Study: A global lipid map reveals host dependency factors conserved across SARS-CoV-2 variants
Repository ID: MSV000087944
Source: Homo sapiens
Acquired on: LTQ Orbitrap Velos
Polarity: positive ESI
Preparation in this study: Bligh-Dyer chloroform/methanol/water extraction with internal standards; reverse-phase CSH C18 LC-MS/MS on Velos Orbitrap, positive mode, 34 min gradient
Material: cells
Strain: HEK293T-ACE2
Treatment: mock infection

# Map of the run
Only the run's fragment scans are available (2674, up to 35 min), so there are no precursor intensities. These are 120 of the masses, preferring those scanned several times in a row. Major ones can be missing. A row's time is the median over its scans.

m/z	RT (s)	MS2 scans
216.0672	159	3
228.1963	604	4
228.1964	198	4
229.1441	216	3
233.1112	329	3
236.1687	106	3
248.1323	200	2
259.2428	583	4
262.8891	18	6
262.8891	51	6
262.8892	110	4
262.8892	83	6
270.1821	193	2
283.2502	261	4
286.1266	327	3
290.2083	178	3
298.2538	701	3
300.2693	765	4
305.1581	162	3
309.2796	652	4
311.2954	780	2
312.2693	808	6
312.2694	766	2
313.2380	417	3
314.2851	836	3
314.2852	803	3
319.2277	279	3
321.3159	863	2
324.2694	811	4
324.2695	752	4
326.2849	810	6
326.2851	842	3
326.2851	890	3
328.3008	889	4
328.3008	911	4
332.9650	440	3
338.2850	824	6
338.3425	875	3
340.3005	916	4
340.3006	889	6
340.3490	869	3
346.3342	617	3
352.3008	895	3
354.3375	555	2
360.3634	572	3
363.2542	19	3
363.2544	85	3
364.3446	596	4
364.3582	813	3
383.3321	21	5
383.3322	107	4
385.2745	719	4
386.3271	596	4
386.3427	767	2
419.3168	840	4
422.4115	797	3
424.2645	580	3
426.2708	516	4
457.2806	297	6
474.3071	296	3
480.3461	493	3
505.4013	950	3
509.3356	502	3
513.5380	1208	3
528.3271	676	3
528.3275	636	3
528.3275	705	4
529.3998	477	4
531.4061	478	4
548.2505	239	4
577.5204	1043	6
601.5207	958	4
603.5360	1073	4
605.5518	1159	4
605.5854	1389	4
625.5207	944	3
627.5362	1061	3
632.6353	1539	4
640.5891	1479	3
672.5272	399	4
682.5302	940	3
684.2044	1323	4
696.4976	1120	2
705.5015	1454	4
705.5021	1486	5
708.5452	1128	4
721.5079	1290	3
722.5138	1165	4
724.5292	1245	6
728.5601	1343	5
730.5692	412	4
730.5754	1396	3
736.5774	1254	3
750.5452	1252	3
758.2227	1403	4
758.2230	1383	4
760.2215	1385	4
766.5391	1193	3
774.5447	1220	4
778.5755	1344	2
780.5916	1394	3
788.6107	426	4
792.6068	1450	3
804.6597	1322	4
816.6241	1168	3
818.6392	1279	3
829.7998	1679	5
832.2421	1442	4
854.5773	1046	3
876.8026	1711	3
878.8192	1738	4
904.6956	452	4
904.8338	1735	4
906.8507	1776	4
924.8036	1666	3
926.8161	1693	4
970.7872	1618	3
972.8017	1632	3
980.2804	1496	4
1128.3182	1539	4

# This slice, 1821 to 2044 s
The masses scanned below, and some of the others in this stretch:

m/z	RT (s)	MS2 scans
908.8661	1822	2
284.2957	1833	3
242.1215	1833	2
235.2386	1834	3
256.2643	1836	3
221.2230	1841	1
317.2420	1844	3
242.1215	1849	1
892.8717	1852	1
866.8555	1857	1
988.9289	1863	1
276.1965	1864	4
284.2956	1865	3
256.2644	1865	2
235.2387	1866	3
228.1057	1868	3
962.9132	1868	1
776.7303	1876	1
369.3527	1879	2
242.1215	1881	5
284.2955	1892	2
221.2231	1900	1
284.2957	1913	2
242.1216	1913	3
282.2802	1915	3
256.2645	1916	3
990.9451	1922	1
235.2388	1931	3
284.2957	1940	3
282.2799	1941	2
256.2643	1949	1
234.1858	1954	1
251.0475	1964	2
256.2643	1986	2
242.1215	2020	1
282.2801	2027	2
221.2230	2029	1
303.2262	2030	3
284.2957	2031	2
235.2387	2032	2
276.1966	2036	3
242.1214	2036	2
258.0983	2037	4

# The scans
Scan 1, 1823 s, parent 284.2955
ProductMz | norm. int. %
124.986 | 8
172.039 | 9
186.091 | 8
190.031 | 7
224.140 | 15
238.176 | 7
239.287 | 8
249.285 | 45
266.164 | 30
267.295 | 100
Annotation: Tentative composition C18H38NO+. Much of the strong signal is not assigned to this ion.

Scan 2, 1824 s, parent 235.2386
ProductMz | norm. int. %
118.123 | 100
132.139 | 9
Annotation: Tentative composition C12H31N2O2+.
Peak assignments: m/z 132.139 C7H18NO+; m/z 118.123 C6H16NO+

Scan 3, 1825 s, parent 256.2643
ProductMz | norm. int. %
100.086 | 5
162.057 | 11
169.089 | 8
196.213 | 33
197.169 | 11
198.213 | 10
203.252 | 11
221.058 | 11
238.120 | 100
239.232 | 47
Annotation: Tentative composition C16H34NO+. This scan alone may not settle the call. Much of the strong signal is not assigned to this ion.

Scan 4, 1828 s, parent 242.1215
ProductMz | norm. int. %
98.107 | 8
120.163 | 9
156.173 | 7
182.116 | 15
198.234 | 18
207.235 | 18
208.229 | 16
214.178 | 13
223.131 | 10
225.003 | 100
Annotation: Tentative composition C12H20NO2S+. This scan alone may not settle the call. Much of the strong signal is not assigned to this ion.

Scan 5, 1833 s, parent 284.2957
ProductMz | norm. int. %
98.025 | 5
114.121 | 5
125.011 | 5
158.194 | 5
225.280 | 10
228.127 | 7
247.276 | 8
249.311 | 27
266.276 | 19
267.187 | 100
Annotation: Tentative composition C18H38NO+. Much of the strong signal is not assigned to this ion.

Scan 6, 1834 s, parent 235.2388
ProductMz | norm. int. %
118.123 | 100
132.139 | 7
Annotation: Tentative composition C12H31N2O2+.
Peak assignments: m/z 132.139 C7H18NO+; m/z 118.123 C6H16NO+

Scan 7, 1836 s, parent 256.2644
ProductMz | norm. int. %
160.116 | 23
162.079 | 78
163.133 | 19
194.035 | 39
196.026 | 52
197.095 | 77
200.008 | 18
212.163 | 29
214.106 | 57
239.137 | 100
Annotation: Tentative composition C16H34NO+. This scan alone may not settle the call. Much of the strong signal is not assigned to this ion.

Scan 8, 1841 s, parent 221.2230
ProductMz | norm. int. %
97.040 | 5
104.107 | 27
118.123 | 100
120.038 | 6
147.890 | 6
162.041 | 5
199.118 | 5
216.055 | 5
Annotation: Small ions: 118.123 C6H16NO+, 104.107 C5H14NO+. Often a marker: 104.107 (choline); isomers are possible. Formula: undetermined. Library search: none.

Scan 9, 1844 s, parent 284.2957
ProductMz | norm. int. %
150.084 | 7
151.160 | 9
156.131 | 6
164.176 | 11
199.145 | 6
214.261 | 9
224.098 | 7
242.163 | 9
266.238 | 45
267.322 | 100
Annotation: Tentative composition C18H38NO+. Much of the strong signal is not assigned to this ion.

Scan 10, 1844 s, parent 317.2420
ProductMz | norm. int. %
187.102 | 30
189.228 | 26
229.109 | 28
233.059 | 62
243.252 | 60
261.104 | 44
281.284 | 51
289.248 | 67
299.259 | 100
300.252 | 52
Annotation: Precursor loses CO to 289.248. Formula: undetermined. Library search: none.

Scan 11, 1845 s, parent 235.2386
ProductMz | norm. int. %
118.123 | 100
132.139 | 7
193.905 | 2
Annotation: Tentative composition C12H31N2O2+.
Peak assignments: m/z 132.139 C7H18NO+; m/z 118.123 C6H16NO+

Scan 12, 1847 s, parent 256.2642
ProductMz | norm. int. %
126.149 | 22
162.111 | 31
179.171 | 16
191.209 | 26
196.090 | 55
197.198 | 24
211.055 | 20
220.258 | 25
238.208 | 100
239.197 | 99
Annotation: Ion formula C16H34NO+; adduct and structure open. This scan alone may not settle the call. Much of the strong signal is not assigned to this ion.

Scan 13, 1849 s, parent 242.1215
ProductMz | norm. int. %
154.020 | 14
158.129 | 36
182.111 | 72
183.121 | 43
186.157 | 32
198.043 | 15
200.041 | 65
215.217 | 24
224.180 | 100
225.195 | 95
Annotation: Formula: undetermined. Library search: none.

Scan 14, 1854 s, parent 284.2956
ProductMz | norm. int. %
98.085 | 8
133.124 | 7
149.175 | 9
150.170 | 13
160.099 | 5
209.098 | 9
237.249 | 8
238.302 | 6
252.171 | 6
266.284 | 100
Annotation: Ion formula C18H38NO+; adduct and structure open.

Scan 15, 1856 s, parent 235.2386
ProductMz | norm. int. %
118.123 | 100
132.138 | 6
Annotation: Tentative composition C12H31N2O2+. This scan alone may not settle the call.
Peak assignments: m/z 132.138 C7H18NO+; m/z 118.123 C6H16NO+

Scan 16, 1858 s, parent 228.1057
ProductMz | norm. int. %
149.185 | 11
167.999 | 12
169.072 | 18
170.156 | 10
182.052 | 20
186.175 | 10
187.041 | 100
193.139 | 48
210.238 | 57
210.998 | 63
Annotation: Tentative composition C11H18NO2S+. This scan alone may not settle the call. Much of the strong signal is not assigned to this ion.

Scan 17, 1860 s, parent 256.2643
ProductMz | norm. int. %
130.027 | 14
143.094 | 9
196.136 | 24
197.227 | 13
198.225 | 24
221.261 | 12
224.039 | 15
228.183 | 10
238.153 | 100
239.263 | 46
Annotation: Tentative composition C16H34NO+. This scan alone may not settle the call. Much of the strong signal is not assigned to this ion.

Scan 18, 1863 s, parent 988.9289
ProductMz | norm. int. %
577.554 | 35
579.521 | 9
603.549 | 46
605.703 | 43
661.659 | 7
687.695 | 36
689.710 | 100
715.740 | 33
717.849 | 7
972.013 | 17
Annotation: Tentative composition C63H122NO6+.

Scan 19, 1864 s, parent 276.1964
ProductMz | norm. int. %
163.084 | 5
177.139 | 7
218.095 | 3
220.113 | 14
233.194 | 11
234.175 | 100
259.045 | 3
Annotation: Ion formula C17H26NO2+; adduct and structure open. This scan alone may not settle the call. Much of the strong signal is not assigned to this ion.

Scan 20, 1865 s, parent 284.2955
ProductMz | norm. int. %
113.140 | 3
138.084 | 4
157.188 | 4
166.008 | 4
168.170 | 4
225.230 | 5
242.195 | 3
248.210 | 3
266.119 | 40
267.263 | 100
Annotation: Tentative composition C18H38NO+. Much of the strong signal is not assigned to this ion.

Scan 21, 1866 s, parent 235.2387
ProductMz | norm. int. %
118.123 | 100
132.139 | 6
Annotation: Tentative composition C12H31N2O2+.
Peak assignments: m/z 132.139 C7H18NO+; m/z 118.123 C6H16NO+

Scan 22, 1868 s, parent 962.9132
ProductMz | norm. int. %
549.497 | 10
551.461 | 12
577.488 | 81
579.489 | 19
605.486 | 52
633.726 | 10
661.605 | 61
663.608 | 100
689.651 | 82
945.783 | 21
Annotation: Ion formula C61H120NO6+; adduct and structure open. Much of the strong signal is not assigned to this ion.

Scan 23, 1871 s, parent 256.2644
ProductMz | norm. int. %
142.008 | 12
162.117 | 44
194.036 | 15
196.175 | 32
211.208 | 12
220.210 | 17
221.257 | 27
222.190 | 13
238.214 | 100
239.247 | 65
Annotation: Tentative composition C16H34NO+. This scan alone may not settle the call. Much of the strong signal is not assigned to this ion.

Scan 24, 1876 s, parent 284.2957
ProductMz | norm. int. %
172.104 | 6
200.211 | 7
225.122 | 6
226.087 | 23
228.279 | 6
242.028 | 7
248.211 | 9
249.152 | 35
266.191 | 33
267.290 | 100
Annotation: Tentative composition C18H38NO+.

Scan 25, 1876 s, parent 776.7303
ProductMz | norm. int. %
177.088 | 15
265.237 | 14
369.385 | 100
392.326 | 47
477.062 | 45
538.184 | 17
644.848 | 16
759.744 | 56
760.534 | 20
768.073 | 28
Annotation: Tentative composition C53H94NO2+. This scan alone may not settle the call. Much of the strong signal is not assigned to this ion.

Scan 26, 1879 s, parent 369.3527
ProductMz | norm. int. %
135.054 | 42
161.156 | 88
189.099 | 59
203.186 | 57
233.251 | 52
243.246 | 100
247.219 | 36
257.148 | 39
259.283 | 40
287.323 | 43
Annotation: Ion formula C27H45+; adduct and structure open. This scan alone may not settle the call. Much of the strong signal is not assigned to this ion.

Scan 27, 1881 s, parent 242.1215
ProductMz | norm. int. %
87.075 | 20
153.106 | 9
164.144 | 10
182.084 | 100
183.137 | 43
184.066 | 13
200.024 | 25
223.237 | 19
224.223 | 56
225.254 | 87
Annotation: Tentative composition C12H20NO2S+. This scan alone may not settle the call. Much of the strong signal is not assigned to this ion.

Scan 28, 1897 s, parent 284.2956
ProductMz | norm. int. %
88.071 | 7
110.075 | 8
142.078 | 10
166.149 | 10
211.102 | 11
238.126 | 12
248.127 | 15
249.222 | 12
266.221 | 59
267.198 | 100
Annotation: Tentative composition C18H38NO+. Much of the strong signal is not assigned to this ion.

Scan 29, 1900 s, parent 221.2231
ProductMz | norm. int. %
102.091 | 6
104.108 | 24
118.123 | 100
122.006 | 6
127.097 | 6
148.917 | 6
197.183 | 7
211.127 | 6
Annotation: Small ions: 118.123 C6H16NO+, 104.108 C5H14NO+. Often a marker: 104.108 (choline); isomers are possible. Formula: undetermined. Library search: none.

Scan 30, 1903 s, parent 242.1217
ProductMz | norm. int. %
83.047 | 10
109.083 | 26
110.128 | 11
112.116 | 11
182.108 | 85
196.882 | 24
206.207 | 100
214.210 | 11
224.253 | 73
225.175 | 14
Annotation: Tentative composition C12H20NO2S+. This scan alone may not settle the call. Much of the strong signal is not assigned to this ion.

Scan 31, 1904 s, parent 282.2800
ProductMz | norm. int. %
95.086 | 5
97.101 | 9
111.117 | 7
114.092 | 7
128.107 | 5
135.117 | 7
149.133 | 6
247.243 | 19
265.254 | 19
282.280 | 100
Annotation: Tentatively the lipid FA 18:1 amide (C18H35NO, [M+H]+).
Peak assignments: m/z 282.280 C18H36NO+ (precursor); m/z 265.254 C18H33O+ (loss of NH3); m/z 247.243 C18H31+ (loss of H2O + NH3); m/z 149.133 C11H17+; m/z 135.117 C10H15+; m/z 128.107 C7H14NO+; m/z 114.092 C6H12NO+; m/z 111.117 C8H15+; m/z 97.101 C7H13+; m/z 95.086 C7H11+

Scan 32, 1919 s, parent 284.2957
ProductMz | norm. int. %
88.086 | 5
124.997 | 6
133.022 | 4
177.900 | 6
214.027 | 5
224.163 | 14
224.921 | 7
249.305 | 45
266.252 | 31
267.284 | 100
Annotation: Tentative composition C18H38NO+. Much of the strong signal is not assigned to this ion.

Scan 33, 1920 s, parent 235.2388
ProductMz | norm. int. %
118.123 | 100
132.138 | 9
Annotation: Ion formula C12H31N2O2+; adduct and structure open. This scan alone may not settle the call.
Peak assignments: m/z 132.138 C7H18NO+; m/z 118.123 C6H16NO+

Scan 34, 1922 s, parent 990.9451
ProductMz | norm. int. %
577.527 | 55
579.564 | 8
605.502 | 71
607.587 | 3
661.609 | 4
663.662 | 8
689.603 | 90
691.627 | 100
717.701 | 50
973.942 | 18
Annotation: Ion formula C63H124NO6+; adduct and structure open.

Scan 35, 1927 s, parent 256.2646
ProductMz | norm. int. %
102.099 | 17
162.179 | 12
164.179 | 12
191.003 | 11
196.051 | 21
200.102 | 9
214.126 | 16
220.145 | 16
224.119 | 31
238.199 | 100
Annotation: Tentative composition C16H34NO+. This scan alone may not settle the call. Much of the strong signal is not assigned to this ion.

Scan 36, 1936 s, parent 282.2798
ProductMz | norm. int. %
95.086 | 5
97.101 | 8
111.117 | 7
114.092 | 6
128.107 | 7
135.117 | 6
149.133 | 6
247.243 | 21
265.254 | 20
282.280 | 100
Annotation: Tentatively the lipid FA 18:1 amide (C18H35NO, [M+H]+).
Peak assignments: m/z 282.280 C18H36NO+ (precursor); m/z 265.254 C18H33O+ (loss of NH3); m/z 247.243 C18H31+ (loss of H2O + NH3); m/z 149.133 C11H17+; m/z 135.117 C10H15+; m/z 128.107 C7H14NO+; m/z 114.092 C6H12NO+; m/z 111.117 C8H15+; m/z 97.101 C7H13+; m/z 95.086 C7H11+

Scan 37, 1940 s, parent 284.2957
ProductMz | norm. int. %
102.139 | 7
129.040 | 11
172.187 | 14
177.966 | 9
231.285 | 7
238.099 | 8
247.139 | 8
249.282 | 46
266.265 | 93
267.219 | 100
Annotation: Tentative composition C18H38NO+. Much of the strong signal is not assigned to this ion.

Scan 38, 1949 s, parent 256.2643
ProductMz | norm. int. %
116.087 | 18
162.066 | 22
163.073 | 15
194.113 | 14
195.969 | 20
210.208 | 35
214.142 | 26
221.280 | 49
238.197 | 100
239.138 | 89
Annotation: Tentative composition C16H34NO+. This scan alone may not settle the call. Much of the strong signal is not assigned to this ion.

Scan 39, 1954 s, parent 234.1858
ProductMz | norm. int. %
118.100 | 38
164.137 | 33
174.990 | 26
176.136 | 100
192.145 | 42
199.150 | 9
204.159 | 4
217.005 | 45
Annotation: Tentative composition C15H24NO+. Much of the strong signal is not assigned to this ion.

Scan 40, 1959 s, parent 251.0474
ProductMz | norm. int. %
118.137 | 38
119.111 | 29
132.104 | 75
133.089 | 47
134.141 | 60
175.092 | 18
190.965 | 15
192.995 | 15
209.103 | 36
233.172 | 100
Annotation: Formula: undetermined. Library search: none.

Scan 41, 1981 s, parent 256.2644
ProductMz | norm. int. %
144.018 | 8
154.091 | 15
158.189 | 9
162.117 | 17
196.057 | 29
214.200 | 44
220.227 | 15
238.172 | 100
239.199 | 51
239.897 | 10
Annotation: Tentative composition C16H34NO+. This scan alone may not settle the call. Much of the strong signal is not assigned to this ion.

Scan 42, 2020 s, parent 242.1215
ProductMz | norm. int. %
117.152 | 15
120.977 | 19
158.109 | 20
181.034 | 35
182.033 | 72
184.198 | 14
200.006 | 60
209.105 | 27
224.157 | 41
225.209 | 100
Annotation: Tentative composition C12H20NO2S+. This scan alone may not settle the call. Much of the strong signal is not assigned to this ion.

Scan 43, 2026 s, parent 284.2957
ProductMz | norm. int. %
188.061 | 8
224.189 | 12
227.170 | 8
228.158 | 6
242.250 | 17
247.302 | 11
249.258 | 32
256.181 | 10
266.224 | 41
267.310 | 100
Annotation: Tentative composition C18H38NO+. Much of the strong signal is not assigned to this ion.

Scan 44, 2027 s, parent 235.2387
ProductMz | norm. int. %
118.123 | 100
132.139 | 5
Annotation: Tentative composition C12H31N2O2+.
Peak assignments: m/z 132.139 C7H18NO+; m/z 118.123 C6H16NO+

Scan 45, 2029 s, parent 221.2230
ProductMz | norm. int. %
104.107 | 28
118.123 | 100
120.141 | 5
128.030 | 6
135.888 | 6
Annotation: Small ions: 118.123 C6H16NO+, 104.107 C5H14NO+. Often a marker: 104.107 (choline); isomers are possible. Formula: undetermined. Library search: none.

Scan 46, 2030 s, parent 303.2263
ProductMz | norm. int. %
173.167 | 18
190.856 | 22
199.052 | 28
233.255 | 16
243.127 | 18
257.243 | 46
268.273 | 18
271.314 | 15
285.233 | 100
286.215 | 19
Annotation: Tentative composition C13H32N2NaO4+. Another ion of the same compound would help confirm this. Much of the strong signal is not assigned to this ion.

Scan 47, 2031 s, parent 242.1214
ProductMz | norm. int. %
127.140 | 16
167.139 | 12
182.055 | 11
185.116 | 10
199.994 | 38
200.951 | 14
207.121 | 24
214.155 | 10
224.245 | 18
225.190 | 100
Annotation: Tentative composition C12H20NO2S+. This scan alone may not settle the call. Much of the strong signal is not assigned to this ion.

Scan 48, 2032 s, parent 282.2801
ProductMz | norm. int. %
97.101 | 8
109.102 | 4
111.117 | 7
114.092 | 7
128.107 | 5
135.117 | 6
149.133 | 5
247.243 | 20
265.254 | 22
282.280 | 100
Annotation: Tentatively the lipid FA 18:1 amide (C18H35NO, [M+H]+).
Peak assignments: m/z 282.280 C18H36NO+ (precursor); m/z 265.254 C18H33O+ (loss of NH3); m/z 247.243 C18H31+ (loss of H2O + NH3); m/z 149.133 C11H17+; m/z 135.117 C10H15+; m/z 128.107 C7H14NO+; m/z 114.092 C6H12NO+; m/z 111.117 C8H15+; m/z 109.102 C8H13+; m/z 97.101 C7H13+

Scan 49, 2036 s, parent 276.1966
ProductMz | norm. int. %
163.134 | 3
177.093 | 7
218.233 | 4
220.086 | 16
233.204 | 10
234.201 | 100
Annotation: Ion formula C17H26NO2+; adduct and structure open. This scan alone may not settle the call. Much of the strong signal is not assigned to this ion.

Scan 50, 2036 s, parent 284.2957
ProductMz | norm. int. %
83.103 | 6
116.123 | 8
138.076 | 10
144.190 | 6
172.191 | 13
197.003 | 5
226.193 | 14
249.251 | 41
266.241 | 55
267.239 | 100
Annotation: Tentative composition C18H38NO+. Much of the strong signal is not assigned to this ion.

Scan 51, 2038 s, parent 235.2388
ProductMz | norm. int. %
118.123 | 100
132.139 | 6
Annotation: Tentative composition C12H31N2O2+. This scan alone may not settle the call.
Peak assignments: m/z 132.139 C7H18NO+; m/z 118.123 C6H16NO+

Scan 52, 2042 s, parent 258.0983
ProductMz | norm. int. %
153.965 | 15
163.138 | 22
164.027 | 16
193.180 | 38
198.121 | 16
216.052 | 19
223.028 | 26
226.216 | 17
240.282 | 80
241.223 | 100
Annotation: Precursor loses C3H6 to 216.052. Formula: undetermined. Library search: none.

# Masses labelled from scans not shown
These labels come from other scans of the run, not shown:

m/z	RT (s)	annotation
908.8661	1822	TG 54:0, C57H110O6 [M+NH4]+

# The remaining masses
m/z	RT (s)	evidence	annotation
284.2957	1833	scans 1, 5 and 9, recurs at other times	tentatively C18H38NO+ (the spectrum may be mixed) (perhaps background, or a peak's tail)
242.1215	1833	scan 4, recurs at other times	tentatively C12H20NO2S+ (the spectrum may be mixed) (perhaps background, or a peak's tail)
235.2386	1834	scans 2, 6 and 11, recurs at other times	tentatively C12H31N2O2+ (perhaps background, or a peak's tail)
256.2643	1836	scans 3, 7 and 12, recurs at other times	tentatively C16H34NO+ (the spectrum may be mixed) (perhaps background, or a peak's tail)
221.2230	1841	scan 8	no label
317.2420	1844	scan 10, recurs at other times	no label (perhaps background, or a peak's tail)
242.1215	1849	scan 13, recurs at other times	no label (perhaps background, or a peak's tail)
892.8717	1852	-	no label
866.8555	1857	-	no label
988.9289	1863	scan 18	tentatively C63H122NO6+
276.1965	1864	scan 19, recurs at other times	probably C17H26NO2+ (the spectrum may be mixed) (perhaps background, or a peak's tail)
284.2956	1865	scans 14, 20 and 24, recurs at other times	probably C18H38NO+ (perhaps background, or a peak's tail)
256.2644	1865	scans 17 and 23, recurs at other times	tentatively C16H34NO+ (the spectrum may be mixed) (perhaps background, or a peak's tail)
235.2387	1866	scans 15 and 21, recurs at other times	tentatively C12H31N2O2+ (perhaps background, or a peak's tail)
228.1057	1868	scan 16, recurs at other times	tentatively C11H18NO2S+ (the spectrum may be mixed) (perhaps background, or a peak's tail)
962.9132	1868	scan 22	probably C61H120NO6+ (the spectrum may be mixed)
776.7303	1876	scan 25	tentatively C53H94NO2+ (the spectrum may be mixed)
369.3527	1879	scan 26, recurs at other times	probably C27H45+ (the spectrum may be mixed) (perhaps background, or a peak's tail)
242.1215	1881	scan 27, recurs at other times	tentatively C12H20NO2S+ (the spectrum may be mixed) (perhaps background, or a peak's tail)
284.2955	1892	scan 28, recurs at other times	tentatively C18H38NO+ (the spectrum may be mixed) (perhaps background, or a peak's tail)
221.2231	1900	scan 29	no label
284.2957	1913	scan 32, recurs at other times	tentatively C18H38NO+ (the spectrum may be mixed) (perhaps background, or a peak's tail)
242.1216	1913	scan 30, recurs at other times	tentatively C12H20NO2S+ (the spectrum may be mixed) (perhaps background, or a peak's tail)
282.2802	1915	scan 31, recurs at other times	tentatively FA 18:1 amide, C18H35NO [M+H]+, usually a lab contaminant (perhaps background, or a peak's tail)
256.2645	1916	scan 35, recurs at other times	tentatively C16H34NO+ (the spectrum may be mixed) (perhaps background, or a peak's tail)
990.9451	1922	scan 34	probably C63H124NO6+
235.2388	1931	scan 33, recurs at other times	probably C12H31N2O2+ (perhaps background, or a peak's tail)
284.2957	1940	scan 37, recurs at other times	tentatively C18H38NO+ (the spectrum may be mixed) (perhaps background, or a peak's tail)
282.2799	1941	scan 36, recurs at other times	tentatively FA 18:1 amide, C18H35NO [M+H]+, usually a lab contaminant (perhaps background, or a peak's tail)
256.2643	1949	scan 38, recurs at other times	tentatively C16H34NO+ (the spectrum may be mixed) (perhaps background, or a peak's tail)
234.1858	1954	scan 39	tentatively C15H24NO+ (the spectrum may be mixed)
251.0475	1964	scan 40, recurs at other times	no label (perhaps background, or a peak's tail)
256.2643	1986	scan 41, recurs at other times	tentatively C16H34NO+ (the spectrum may be mixed) (perhaps background, or a peak's tail)
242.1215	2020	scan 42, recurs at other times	tentatively C12H20NO2S+ (the spectrum may be mixed) (perhaps background, or a peak's tail)
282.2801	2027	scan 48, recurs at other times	tentatively FA 18:1 amide, C18H35NO [M+H]+, usually a lab contaminant (perhaps background, or a peak's tail)
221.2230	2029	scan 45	no label
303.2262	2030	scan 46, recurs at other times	tentatively C13H32N2NaO4+ (the spectrum may be mixed) (perhaps background, or a peak's tail)
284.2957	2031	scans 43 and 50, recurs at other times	tentatively C18H38NO+ (the spectrum may be mixed) (perhaps background, or a peak's tail)
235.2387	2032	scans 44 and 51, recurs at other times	tentatively C12H31N2O2+ (perhaps background, or a peak's tail)
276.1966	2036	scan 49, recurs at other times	probably C17H26NO2+ (the spectrum may be mixed) (perhaps background, or a peak's tail)
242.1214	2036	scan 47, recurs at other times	tentatively C12H20NO2S+ (the spectrum may be mixed) (perhaps background, or a peak's tail)
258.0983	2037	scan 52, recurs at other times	no label (perhaps background, or a peak's tail)